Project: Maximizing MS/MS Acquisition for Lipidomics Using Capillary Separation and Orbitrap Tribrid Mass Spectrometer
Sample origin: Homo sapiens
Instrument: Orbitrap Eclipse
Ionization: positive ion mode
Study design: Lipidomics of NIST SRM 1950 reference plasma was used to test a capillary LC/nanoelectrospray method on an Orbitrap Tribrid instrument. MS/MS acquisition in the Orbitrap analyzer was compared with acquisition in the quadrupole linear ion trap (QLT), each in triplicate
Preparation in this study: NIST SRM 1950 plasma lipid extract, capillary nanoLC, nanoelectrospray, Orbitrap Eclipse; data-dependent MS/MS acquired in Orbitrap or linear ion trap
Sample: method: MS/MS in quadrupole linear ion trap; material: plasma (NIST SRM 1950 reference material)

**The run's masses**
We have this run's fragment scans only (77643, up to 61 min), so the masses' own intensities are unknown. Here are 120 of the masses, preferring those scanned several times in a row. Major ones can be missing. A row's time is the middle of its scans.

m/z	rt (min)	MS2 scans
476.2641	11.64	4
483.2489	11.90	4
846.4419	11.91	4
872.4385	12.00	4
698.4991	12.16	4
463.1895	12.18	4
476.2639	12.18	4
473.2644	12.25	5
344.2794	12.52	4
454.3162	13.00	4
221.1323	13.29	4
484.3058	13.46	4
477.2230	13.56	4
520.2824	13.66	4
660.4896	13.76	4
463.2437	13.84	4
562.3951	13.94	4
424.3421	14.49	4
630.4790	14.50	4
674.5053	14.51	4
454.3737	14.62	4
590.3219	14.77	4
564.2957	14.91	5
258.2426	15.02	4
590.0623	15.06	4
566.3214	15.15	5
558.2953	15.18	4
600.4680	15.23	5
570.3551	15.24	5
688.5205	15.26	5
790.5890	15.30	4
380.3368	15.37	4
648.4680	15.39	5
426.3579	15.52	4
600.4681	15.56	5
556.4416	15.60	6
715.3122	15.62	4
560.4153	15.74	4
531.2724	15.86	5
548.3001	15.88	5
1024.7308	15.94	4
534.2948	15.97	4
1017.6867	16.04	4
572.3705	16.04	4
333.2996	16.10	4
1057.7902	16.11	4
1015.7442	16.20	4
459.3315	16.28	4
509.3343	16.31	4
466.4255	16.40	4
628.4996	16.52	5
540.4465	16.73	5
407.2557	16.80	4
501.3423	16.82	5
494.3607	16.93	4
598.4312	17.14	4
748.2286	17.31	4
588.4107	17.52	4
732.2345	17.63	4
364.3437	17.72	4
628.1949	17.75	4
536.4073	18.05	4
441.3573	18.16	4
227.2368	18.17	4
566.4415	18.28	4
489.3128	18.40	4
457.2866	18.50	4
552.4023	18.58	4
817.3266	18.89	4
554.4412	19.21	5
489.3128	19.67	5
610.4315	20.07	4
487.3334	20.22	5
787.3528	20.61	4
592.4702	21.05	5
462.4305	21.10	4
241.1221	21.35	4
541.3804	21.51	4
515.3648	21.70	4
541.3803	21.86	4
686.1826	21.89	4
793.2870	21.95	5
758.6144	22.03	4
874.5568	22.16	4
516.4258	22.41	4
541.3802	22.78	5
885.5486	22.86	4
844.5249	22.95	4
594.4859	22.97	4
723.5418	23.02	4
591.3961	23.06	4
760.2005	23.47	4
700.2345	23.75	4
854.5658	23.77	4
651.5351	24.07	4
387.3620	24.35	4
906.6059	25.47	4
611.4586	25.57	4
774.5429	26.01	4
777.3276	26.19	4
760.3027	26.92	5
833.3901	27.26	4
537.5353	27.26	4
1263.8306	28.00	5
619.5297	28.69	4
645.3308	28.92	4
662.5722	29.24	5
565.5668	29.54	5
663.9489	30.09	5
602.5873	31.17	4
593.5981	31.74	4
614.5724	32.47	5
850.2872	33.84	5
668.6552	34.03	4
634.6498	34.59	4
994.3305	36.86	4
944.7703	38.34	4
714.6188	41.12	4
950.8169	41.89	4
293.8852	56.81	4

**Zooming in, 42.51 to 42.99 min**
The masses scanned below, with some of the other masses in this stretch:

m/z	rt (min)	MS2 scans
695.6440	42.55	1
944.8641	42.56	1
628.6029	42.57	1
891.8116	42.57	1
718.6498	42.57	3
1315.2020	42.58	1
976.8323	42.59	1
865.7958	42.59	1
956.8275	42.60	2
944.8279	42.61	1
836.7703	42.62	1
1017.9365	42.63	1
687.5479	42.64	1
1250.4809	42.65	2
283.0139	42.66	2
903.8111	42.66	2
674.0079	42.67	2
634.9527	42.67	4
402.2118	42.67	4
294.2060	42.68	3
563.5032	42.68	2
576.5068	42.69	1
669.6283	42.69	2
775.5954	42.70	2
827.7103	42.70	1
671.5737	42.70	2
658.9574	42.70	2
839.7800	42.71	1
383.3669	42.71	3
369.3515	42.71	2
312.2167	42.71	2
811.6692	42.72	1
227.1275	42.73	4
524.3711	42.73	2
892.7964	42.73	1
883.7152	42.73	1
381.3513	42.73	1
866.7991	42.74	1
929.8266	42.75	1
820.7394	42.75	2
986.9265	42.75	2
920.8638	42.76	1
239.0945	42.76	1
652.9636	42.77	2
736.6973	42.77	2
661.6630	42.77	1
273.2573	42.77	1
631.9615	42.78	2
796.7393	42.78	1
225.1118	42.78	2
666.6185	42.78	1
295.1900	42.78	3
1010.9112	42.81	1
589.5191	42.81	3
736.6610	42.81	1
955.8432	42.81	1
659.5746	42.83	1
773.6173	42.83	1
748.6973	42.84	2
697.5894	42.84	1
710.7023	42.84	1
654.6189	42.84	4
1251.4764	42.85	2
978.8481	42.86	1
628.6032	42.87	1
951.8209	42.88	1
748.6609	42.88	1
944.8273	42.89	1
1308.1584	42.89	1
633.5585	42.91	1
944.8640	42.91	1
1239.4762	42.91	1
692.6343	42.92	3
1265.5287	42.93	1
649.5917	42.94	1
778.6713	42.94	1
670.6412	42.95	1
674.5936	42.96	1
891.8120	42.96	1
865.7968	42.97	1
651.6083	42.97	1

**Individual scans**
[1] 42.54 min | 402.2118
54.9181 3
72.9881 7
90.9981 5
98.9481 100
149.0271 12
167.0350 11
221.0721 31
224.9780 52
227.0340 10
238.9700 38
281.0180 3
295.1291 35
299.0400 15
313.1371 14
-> Reads as siloxane background ion. This scan alone may not settle the call.

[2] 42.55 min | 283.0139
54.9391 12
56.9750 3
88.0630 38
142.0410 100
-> Tentative formulas, best first: C11H9Cl2N4O+, score 0.13.

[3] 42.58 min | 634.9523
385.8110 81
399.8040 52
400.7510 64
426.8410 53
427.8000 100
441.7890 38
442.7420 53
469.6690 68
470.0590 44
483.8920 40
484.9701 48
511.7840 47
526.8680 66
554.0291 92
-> Reads as inorganic or metal-containing ion.

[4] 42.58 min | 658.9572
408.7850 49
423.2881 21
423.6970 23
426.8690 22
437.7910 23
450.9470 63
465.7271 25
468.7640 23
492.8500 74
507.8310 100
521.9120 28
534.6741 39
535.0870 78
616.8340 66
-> Reads as inorganic or metal-containing ion.

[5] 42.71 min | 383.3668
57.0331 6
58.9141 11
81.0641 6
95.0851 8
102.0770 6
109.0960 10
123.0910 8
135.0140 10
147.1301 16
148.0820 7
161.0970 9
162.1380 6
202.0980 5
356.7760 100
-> Unassigned.

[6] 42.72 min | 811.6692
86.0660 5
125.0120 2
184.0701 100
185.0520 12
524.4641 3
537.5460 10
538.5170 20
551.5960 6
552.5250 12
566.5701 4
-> Ion formula probably C47H92N2O6P+.

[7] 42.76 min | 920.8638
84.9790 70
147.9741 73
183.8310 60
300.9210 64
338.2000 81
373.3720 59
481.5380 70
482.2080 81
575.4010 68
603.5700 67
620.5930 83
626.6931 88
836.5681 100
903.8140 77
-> Ion formula probably C58H114NO6+. Much of the strong signal is not assigned to this ion.

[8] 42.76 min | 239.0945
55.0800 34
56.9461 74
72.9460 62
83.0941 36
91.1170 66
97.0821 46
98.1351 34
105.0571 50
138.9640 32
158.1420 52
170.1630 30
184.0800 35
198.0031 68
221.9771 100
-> No annotation.

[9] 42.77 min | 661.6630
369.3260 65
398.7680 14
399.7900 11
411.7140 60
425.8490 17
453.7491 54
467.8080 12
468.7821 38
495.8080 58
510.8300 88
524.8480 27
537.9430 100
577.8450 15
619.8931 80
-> Reads as inorganic or metal-containing ion.

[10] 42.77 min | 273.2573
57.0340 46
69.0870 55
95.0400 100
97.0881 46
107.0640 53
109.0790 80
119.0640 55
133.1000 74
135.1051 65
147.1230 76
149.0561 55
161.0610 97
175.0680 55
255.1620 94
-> Unknown.

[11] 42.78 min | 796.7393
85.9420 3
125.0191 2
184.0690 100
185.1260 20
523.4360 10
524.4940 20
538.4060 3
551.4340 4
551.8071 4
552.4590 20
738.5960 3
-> Ion formula probably C49H98NO6+. Much of the strong signal is not assigned to this ion.

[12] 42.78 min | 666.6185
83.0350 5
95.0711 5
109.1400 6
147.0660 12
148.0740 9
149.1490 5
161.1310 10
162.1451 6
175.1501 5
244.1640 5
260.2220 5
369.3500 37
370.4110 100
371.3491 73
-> Ion formula probably C45H80NO2+. Much of the strong signal is not assigned to this ion.

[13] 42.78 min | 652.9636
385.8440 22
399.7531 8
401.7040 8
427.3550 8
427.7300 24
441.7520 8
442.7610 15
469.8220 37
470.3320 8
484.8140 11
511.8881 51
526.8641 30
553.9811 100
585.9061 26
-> Reads as inorganic or metal-containing ion.

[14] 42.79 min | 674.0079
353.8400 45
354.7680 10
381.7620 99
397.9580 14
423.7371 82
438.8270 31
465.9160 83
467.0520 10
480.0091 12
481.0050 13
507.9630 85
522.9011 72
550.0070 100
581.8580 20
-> Reads as inorganic or metal-containing ion.

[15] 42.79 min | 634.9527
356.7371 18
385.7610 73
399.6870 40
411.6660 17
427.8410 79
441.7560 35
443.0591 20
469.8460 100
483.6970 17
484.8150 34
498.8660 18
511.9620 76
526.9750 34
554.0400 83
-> Reads as inorganic or metal-containing ion.

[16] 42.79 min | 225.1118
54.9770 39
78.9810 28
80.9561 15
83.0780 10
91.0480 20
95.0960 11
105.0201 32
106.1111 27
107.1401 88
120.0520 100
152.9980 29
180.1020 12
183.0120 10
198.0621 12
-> Ion formula C12H17O4+; adduct and structure open. This scan alone may not settle the call. Much of the strong signal is not assigned to this ion.

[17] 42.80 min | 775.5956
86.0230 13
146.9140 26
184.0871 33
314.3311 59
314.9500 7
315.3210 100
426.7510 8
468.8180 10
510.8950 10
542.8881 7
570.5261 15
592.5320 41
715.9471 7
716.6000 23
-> Ion formula probably C42H84N2O8P+.

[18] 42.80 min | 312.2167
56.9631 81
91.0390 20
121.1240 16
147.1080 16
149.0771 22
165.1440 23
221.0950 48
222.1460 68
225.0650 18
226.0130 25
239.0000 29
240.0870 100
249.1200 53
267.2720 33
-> Ion formula probably C17H30NO4+. Much of the strong signal is not assigned to this ion.

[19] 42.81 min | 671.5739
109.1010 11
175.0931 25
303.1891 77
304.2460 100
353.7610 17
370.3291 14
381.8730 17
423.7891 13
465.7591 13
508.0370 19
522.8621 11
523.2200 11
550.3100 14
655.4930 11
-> Ion formula C45H76NaO2+; adduct and structure open. This scan alone may not settle the call. Much of the strong signal is not assigned to this ion.

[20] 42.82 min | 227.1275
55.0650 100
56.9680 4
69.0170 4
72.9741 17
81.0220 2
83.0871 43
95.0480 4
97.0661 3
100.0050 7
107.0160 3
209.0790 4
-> Ion formula C12H19O4+; adduct and structure open. This scan alone may not settle the call. Much of the strong signal is not assigned to this ion.

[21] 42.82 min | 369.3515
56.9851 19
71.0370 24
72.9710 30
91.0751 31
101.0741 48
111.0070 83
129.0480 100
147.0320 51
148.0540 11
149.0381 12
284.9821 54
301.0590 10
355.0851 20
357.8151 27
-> No annotation.

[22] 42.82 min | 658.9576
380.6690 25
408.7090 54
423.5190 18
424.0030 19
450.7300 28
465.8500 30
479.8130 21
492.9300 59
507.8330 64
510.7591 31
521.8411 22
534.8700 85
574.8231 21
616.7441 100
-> Reads as inorganic or metal-containing ion.

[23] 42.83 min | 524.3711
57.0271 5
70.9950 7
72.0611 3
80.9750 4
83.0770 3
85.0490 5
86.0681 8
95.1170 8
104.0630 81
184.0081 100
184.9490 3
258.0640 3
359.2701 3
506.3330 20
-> Ion formula probably C26H55NO7P+. This scan alone may not settle the call.

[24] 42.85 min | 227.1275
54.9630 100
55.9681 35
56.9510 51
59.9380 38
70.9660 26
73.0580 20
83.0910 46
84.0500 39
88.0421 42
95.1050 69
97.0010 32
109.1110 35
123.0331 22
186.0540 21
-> Ion formula C12H19O4+; adduct and structure open. This scan alone may not settle the call. Much of the strong signal is not assigned to this ion.

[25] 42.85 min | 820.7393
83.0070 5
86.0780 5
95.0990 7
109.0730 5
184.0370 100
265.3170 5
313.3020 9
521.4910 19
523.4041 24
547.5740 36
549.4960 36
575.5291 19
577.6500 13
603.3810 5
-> Ion formula probably C51H98NO6+.
Peak assignments: 521.4910 C34H65O3+; 184.0370 C8H8O5+•

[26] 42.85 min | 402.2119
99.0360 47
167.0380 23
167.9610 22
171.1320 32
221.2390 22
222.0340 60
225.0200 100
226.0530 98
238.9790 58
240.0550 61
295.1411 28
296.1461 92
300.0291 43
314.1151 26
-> Reads as siloxane background ion. This scan alone may not settle the call.

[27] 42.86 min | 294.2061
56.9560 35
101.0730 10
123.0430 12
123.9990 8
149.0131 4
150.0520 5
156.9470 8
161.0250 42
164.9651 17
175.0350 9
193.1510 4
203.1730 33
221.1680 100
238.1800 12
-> Ion formula probably C17H28NO3+. Much of the strong signal is not assigned to this ion.

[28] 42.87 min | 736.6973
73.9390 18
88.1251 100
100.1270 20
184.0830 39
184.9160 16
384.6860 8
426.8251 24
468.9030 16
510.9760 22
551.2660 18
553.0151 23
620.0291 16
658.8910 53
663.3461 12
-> Ion formula probably C50H90NO2+. Much of the strong signal is not assigned to this ion.

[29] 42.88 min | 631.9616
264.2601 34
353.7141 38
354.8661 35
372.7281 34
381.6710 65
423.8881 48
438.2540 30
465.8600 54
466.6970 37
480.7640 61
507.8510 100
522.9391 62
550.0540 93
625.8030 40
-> Reads as inorganic or metal-containing ion.

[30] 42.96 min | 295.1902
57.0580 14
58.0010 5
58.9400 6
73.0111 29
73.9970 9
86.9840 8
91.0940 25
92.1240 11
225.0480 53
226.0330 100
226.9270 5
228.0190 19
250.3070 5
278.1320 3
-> Reads as siloxane background ion. This scan alone may not settle the call.

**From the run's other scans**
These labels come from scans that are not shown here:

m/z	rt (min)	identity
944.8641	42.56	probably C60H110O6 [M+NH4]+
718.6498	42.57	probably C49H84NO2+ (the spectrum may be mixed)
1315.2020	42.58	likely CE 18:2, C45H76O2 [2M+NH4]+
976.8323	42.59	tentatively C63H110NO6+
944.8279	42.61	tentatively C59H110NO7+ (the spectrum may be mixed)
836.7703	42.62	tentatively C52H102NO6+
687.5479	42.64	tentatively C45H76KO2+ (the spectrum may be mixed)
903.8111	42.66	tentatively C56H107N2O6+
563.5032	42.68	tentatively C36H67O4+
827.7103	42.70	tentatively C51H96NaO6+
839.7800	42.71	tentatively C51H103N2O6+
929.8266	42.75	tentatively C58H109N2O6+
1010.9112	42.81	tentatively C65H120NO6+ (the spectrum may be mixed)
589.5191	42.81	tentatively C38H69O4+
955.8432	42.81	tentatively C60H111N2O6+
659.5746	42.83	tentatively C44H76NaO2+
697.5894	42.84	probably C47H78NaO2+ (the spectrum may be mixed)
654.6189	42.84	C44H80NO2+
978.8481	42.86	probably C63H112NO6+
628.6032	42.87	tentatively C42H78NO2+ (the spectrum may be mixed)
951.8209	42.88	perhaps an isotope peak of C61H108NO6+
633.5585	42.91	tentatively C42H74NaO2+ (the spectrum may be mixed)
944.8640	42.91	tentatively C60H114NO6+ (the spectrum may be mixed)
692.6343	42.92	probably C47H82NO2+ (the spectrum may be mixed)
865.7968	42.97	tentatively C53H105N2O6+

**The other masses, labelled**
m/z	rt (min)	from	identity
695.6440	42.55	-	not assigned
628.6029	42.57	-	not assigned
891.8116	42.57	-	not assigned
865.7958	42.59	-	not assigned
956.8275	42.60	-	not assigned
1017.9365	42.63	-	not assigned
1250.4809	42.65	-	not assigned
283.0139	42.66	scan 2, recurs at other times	not assigned (perhaps background, or a peak's tail)
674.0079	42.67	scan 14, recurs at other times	probably an inorganic or metal-containing ion (perhaps background, or a peak's tail)
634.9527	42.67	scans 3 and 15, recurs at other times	probably an inorganic or metal-containing ion (perhaps background, or a peak's tail)
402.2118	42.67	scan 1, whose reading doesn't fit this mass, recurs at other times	not assigned (perhaps background, or a peak's tail)
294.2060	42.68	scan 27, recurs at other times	tentatively C17H28NO3+ (the spectrum may be mixed) (perhaps background, or a peak's tail)
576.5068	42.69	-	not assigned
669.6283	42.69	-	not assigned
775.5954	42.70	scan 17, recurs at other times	tentatively C42H84N2O8P+ (perhaps background, or a peak's tail)
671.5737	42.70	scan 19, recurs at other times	probably C45H76NaO2+ (the spectrum may be mixed) (perhaps background, or a peak's tail)
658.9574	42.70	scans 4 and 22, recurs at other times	probably an inorganic or metal-containing ion (perhaps background, or a peak's tail)
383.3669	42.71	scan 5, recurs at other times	not assigned (perhaps background, or a peak's tail)
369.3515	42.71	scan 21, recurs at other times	not assigned (perhaps background, or a peak's tail)
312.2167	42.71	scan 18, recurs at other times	tentatively C17H30NO4+ (the spectrum may be mixed) (perhaps background, or a peak's tail)
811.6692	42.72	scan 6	tentatively C47H92N2O6P+
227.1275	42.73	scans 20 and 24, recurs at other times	probably C12H19O4+ (the spectrum may be mixed) (perhaps background, or a peak's tail)
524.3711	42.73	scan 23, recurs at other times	tentatively C26H55NO7P+ (perhaps background, or a peak's tail)
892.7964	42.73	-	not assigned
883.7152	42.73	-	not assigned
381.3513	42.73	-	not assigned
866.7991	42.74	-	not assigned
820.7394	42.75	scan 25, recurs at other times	tentatively C51H98NO6+ (perhaps background, or a peak's tail)
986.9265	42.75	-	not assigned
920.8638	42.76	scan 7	tentatively C58H114NO6+ (the spectrum may be mixed)
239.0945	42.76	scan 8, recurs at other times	not assigned (perhaps background, or a peak's tail)
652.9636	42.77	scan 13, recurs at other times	probably an inorganic or metal-containing ion (perhaps background, or a peak's tail)
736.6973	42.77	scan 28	tentatively C50H90NO2+ (the spectrum may be mixed)
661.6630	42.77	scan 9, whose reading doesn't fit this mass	not assigned
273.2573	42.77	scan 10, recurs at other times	not assigned (perhaps background, or a peak's tail)
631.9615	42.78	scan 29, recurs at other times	probably an inorganic or metal-containing ion (perhaps background, or a peak's tail)
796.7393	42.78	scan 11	tentatively C49H98NO6+ (the spectrum may be mixed)
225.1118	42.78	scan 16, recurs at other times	probably C12H17O4+ (the spectrum may be mixed) (perhaps background, or a peak's tail)
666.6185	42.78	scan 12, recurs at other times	tentatively C45H80NO2+ (the spectrum may be mixed) (perhaps background, or a peak's tail)
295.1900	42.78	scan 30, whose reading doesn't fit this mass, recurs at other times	not assigned (perhaps background, or a peak's tail)
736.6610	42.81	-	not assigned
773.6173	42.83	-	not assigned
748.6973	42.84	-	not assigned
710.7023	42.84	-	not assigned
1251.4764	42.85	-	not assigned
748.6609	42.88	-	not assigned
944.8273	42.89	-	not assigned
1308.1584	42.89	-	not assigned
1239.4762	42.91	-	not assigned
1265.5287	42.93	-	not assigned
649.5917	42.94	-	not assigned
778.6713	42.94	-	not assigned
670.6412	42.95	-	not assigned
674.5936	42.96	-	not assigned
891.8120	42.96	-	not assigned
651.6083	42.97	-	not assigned